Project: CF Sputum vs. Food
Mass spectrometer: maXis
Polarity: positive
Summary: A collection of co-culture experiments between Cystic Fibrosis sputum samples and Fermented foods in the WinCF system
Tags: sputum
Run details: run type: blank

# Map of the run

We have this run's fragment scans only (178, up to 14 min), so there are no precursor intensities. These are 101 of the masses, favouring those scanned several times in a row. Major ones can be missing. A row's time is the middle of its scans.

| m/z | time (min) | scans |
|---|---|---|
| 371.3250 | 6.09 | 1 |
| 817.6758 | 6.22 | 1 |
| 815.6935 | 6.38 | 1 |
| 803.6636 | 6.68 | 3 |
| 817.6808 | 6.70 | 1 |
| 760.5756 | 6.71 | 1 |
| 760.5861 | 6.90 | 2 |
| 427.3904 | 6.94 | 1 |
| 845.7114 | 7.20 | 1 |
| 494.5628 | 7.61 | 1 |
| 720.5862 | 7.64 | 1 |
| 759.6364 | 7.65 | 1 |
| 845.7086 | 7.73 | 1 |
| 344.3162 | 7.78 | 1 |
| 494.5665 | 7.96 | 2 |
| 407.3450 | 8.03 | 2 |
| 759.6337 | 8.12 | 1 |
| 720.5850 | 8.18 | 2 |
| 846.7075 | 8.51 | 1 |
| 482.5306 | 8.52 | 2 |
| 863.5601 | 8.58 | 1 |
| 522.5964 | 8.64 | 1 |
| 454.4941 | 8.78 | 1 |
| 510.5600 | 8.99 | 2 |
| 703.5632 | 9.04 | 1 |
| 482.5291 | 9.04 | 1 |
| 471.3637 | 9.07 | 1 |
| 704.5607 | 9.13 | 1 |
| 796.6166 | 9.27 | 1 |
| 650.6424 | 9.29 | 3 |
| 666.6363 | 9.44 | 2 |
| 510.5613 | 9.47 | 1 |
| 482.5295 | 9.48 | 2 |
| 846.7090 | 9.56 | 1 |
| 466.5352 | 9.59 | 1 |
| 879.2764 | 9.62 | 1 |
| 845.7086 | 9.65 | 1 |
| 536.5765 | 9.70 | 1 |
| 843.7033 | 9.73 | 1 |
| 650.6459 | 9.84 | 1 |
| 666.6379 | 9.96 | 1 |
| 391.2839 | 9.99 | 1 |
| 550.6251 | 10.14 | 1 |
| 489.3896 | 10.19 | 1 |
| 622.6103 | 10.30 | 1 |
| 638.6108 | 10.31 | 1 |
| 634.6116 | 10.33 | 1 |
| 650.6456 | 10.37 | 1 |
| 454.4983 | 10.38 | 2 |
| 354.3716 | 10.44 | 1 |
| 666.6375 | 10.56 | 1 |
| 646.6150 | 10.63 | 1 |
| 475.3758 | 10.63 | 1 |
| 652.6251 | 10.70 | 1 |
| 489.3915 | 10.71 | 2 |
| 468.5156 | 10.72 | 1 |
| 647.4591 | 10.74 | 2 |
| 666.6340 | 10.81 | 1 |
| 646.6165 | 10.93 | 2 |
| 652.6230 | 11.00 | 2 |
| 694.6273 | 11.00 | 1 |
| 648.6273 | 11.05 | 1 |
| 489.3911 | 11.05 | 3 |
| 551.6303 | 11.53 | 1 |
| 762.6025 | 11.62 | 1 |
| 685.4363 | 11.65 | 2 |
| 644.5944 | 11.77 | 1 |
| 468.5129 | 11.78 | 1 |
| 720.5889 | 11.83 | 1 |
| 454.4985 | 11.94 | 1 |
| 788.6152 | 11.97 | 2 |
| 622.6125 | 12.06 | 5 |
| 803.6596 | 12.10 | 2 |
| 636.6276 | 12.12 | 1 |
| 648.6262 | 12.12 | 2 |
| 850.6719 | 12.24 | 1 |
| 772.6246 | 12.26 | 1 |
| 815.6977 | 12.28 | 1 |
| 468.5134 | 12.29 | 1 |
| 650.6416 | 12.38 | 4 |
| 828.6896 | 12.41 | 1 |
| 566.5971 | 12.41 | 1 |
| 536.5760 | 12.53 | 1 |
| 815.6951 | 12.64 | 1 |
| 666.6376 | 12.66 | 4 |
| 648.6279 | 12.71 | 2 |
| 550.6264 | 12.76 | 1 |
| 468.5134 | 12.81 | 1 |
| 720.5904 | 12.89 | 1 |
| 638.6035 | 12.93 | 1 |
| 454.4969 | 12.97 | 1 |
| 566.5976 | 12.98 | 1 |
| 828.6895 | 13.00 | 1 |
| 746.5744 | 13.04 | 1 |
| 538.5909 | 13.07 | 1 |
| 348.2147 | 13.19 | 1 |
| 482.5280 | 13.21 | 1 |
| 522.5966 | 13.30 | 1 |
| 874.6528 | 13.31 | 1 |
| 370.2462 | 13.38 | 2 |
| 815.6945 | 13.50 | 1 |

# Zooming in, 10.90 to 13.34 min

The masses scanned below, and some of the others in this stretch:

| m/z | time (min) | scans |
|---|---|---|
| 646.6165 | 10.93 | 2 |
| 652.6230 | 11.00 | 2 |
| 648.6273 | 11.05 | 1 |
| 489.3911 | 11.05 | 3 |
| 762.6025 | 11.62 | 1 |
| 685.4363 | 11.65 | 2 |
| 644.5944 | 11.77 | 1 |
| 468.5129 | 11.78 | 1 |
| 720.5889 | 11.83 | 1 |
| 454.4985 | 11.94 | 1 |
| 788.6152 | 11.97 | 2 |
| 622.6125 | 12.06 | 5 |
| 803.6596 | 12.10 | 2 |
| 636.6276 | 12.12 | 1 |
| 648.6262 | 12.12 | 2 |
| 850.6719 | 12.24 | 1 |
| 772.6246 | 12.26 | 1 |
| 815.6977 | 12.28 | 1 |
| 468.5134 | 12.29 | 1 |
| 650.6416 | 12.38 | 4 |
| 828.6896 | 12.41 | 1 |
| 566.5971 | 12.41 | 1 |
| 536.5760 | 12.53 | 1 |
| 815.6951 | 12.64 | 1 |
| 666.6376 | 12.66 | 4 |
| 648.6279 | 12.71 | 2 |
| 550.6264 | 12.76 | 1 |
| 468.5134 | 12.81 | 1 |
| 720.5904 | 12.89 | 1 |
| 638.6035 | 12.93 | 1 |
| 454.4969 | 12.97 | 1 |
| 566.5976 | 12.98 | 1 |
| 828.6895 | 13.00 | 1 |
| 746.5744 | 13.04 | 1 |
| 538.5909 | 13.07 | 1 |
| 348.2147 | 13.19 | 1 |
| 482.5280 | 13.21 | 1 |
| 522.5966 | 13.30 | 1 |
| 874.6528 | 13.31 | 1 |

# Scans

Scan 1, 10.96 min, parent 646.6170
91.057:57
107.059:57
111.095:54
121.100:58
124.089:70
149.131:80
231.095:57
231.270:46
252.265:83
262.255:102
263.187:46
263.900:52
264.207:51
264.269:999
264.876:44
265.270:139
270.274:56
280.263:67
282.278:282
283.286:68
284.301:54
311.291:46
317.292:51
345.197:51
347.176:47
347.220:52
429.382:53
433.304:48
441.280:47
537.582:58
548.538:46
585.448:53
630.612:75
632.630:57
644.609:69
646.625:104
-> Level 3: Cer 18:1;O2/24:2 | C42H79NO3 | [M+H]+. Double-bond positions are not determined.
Peak assignments:
  280.263 C18H34NO+
  262.255 C18H32N+

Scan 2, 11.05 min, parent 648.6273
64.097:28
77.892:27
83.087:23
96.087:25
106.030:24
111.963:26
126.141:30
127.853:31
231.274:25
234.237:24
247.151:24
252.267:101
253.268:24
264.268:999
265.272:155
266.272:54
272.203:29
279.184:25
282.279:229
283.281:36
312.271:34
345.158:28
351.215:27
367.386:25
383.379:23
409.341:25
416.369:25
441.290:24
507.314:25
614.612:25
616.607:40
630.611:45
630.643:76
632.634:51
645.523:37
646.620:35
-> [M+H]+ of Cer 18:1;O2/24:1, C42H81NO3 (rule-based lipid annotation). Double-bond positions are not determined.
Peak assignments:
  282.279 C18H36NO+

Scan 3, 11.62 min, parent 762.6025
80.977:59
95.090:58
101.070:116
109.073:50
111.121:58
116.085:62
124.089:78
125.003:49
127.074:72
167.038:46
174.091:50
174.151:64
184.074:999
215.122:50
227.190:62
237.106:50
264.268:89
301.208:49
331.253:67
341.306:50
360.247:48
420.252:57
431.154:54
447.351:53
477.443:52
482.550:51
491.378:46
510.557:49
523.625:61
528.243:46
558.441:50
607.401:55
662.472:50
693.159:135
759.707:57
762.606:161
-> Lipid: PC 34:0 (C42H84NO8P, [M+H]+). Sum composition; the individual chains are not resolved.
Peak assignments:
  762.606 C42H85NO8P+ (precursor)
  477.443 C28H62O3P+
  420.252 C20H39NO6P+
  341.306 C21H41O3+
  174.091 C11H12NO+

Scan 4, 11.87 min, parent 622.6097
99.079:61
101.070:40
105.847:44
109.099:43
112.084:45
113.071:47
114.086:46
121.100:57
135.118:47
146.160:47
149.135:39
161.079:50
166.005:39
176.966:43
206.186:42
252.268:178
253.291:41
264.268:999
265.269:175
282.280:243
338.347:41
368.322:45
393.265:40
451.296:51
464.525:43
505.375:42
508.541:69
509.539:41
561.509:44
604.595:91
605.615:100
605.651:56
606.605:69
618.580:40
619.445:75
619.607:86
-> ceramide; Cer 18:1;O2/22:0; C40H79NO3; [M+H]+. Double-bond positions are not determined.
Peak assignments:
  282.280 C18H36NO+
  252.268 C17H34N+

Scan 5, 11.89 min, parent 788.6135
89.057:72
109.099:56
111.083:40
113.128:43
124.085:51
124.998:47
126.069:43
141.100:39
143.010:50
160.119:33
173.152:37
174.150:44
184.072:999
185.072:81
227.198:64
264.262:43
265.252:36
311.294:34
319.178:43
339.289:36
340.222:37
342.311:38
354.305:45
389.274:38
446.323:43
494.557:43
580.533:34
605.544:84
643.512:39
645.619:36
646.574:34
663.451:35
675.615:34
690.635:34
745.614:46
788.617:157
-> Ion formula probably C44H87NO8P+.

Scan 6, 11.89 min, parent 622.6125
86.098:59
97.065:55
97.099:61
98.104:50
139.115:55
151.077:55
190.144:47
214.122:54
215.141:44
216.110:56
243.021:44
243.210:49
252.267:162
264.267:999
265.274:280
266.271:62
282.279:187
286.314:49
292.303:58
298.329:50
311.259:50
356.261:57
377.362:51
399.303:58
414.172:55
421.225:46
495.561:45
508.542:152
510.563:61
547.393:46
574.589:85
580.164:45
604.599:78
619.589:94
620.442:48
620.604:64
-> Cer 18:1;O2/22:0, C40H79NO3, [M+H]+; ceramide by its class-specific fragments. Double-bond positions are not determined.
Peak assignments:
  510.563 C34H72NO+
  311.259 C19H35O3+
  282.279 C18H36NO+
  243.210 C18H27+
  190.144 C9H20NO3+
  97.065 C6H9O+

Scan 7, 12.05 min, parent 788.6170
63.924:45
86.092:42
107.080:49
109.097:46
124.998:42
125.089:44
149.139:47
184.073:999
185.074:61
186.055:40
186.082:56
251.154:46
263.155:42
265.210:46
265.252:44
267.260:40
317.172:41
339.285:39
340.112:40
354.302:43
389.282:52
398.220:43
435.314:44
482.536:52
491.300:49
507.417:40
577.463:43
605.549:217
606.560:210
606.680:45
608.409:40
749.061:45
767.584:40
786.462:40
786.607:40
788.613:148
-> Level 3: PC 36:1 | C44H86NO8P | [M+H]+. Only the total of carbons and double bonds is known.
Peak assignments:
  605.549 C39H73O4+
  577.463 C32H66O6P+
  389.282 C21H42O4P+
  354.302 C21H40NO3+
  317.172 C12H30O7P+
  265.252 C18H33O+

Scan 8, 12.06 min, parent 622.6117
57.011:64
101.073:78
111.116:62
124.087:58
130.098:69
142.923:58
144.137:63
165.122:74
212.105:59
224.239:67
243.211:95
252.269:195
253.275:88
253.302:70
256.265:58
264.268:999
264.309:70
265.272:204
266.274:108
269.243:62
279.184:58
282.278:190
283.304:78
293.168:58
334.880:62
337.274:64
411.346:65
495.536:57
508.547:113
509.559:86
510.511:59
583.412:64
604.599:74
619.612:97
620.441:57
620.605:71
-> The fragments point to ceramide: Cer 18:1;O2/22:0, C40H79NO3, [M+H]+. Double-bond positions are not determined.
Peak assignments:
  508.547 C34H70NO+
  337.274 C21H37O3+
  256.265 C16H34NO+
  252.269 C17H34N+
  243.211 C18H27+
  111.116 C8H15+

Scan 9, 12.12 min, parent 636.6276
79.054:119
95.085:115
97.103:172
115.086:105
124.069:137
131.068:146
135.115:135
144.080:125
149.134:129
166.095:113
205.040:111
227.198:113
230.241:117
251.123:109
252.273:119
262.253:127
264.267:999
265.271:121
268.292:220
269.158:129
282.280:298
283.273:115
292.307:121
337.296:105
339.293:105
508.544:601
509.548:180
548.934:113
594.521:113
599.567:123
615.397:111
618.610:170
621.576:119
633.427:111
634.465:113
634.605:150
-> The fragments point to ceramide: Cer 18:1;O2/23:0, C41H81NO3, [M+H]+.
Peak assignments:
  508.544 C34H70NO+
  282.280 C18H36NO+
  262.253 C18H32N+
  95.085 C7H11+
  79.054 C6H7+

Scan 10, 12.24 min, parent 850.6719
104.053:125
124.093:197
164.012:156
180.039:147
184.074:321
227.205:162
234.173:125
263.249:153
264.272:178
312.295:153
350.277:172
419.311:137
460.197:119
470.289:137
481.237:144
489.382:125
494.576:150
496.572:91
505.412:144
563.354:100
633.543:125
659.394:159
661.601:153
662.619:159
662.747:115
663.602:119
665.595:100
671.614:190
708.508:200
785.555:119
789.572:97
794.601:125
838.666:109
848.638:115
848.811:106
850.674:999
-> ether phosphatidylcholine; PC O-42:5; C50H92NO7P; [M+H]+.
Peak assignments:
  850.674 C50H93NO7P+ (precursor)
  708.508 C41H73O7P+•
  489.382 C30H51NO4+•
  164.012 C4H7NO4P+

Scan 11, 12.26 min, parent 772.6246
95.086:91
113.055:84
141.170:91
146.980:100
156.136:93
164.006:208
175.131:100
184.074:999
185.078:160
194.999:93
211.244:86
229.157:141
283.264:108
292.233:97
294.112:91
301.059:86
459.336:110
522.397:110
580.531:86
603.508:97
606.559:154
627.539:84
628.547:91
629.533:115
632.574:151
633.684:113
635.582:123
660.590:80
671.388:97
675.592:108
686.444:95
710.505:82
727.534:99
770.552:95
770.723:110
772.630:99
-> Ion formula probably C44H87NO7P+. This scan alone may not settle the call.

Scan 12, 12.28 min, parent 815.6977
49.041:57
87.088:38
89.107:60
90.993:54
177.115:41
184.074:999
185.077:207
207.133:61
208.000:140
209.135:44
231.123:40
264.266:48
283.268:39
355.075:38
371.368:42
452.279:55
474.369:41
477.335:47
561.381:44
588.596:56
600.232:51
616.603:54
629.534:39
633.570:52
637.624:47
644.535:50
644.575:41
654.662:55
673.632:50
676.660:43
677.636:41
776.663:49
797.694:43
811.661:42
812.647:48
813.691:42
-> Lipid: SM 42:1;O2 (C47H95N2O6P, [M+H]+).
Peak assignments:
  797.694 C47H94N2O5P+ (loss of H2O)
  676.660 C44H86NO3+
  644.575 C38H79NO4P+
  637.624 C40H81N2O3+
  633.570 C36H78N2O4P+
  616.603 C41H78NO2+
  477.335 C25H50O6P+
  474.369 C26H53NO4P+
  371.368 C27H47+
  208.000 C5H7NO6P+
  89.107 C4H13N2+

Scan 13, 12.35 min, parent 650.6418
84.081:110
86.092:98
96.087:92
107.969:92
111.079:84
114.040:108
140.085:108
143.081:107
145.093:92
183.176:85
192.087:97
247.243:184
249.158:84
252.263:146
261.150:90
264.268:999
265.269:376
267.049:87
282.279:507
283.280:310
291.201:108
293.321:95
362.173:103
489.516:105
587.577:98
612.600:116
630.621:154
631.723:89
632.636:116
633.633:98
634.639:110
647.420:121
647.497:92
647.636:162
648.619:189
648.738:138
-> [M+H]+ of Cer 18:1;O2/24:0, C42H83NO3 (rule-based lipid annotation).
Peak assignments:
  632.636 C42H82NO2+ (loss of H2O)
  587.577 C40H75O2+
  293.321 C21H41+
  282.279 C18H36NO+
  247.243 C18H31+
  84.081 C5H10N+

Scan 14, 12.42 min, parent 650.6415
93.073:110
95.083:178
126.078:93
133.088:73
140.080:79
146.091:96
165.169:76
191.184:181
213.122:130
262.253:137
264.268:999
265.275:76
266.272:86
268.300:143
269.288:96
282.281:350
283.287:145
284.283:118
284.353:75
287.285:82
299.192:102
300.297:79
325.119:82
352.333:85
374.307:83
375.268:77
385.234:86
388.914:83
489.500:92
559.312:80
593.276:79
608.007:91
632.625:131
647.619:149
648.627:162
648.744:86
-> ceramide; Cer 18:1;O2/24:0; C42H83NO3; [M+H]+. Double-bond positions are not determined.
Peak assignments:
  282.281 C18H36NO+
  268.300 C18H38N+
  262.253 C18H32N+

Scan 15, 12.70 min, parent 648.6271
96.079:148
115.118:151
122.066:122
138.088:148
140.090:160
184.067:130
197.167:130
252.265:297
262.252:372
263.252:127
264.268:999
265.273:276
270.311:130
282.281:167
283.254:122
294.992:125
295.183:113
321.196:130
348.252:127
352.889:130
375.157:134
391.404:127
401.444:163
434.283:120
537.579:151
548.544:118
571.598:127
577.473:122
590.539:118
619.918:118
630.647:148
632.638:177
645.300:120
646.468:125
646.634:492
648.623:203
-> Lipid: Cer 42:2;O2 (C42H81NO3, [M+H]+). Sum composition; the individual chains are not resolved.
Peak assignments:
  648.623 C42H82NO3+ (precursor)
  548.544 C36H70NO2+
  262.252 C18H32N+

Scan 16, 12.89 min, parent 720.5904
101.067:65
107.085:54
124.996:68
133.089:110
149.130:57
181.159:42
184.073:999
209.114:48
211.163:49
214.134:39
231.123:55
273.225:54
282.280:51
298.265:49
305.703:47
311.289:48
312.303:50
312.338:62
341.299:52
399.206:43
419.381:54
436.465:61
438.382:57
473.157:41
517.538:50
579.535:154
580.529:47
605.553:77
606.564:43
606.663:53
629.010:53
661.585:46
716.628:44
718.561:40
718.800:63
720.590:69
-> Level 3: PC O-32:0 | C40H82NO7P | [M+H]+.
Peak assignments:
  720.590 C40H83NO7P+ (precursor)
  605.553 C39H73O4+
  580.529 C36H70NO4+
  579.535 C37H71O4+
  282.280 C18H36NO+
  181.159 C12H21O+

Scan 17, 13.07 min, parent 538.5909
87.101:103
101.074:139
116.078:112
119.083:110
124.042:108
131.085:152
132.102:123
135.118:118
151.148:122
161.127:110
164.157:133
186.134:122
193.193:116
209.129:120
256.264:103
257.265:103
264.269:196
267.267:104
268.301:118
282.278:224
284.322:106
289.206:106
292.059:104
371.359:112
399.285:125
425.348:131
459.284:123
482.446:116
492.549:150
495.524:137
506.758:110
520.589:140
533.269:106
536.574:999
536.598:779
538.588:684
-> Neutral losses: C2H6O to 492.549. Low-mass fragments fit 151.148 C11H19+.

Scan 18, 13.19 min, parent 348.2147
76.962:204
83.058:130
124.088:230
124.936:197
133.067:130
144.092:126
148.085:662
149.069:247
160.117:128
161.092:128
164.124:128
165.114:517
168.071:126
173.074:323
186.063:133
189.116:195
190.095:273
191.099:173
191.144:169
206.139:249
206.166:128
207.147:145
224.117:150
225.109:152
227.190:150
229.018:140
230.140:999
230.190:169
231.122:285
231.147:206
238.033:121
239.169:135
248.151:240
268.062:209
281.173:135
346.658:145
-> Low-mass fragments fit 161.092 C6H13N2O3+.

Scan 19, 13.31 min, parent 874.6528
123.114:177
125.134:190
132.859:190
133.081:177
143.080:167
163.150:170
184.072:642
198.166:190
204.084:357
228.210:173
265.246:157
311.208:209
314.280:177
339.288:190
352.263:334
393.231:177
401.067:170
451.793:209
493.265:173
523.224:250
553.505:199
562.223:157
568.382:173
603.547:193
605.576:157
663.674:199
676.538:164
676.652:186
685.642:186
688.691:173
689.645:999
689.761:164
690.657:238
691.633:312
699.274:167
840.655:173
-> [M+H]+ of PS 42:1, C48H92NO10P (rule-based lipid annotation). Sum composition; the individual chains are not resolved.
Peak assignments:
  689.645 C45H85O4+
  603.547 C36H76O4P+
  393.231 C25H31NO3+•
  339.288 C21H39O3+
  311.208 C14H31O7+

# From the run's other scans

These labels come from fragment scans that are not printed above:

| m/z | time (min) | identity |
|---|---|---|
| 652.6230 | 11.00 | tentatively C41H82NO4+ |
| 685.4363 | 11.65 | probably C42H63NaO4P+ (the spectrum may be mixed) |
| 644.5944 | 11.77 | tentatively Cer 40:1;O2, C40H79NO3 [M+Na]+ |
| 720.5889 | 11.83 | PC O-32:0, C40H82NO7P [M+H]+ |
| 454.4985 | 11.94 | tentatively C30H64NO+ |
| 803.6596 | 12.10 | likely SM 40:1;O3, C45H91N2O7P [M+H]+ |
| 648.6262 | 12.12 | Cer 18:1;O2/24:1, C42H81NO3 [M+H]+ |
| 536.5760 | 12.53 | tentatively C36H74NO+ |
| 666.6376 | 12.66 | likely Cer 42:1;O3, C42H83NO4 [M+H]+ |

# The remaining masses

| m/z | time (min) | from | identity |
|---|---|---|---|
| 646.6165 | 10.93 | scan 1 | Cer 18:1;O2/24:2, C42H79NO3 [M+H]+ |
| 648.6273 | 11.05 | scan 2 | Cer 18:1;O2/24:1, C42H81NO3 [M+H]+ |
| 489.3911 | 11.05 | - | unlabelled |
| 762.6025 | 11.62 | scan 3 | PC 34:0, C42H84NO8P [M+H]+ |
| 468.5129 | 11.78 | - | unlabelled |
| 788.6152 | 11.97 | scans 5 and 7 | PC 36:1, C44H86NO8P [M+H]+ |
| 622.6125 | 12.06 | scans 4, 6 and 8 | Cer 18:1;O2/22:0, C40H79NO3 [M+H]+ |
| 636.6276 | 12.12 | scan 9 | Cer 18:1;O2/23:0, C41H81NO3 [M+H]+ |
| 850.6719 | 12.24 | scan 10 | PC O-42:5, C50H92NO7P [M+H]+ |
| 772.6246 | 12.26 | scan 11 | tentatively C44H87NO7P+ |
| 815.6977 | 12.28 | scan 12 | SM 42:1;O2, C47H95N2O6P [M+H]+ |
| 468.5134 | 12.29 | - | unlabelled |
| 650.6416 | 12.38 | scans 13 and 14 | Cer 18:1;O2/24:0, C42H83NO3 [M+H]+ |
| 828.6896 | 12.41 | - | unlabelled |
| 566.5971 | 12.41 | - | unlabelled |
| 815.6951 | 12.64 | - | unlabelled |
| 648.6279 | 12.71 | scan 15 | Cer 42:2;O2, C42H81NO3 [M+H]+ |
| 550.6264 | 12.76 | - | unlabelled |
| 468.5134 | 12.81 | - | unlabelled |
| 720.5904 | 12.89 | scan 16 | PC O-32:0, C40H82NO7P [M+H]+ |
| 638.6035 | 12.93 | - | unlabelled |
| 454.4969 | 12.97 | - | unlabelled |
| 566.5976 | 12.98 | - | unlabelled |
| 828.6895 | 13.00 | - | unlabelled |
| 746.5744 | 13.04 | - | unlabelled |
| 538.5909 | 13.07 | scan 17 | unlabelled |
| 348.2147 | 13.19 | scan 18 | unlabelled |
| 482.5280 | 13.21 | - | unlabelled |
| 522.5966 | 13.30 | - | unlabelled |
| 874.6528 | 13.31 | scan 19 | PS 42:1, C48H92NO10P [M+H]+ |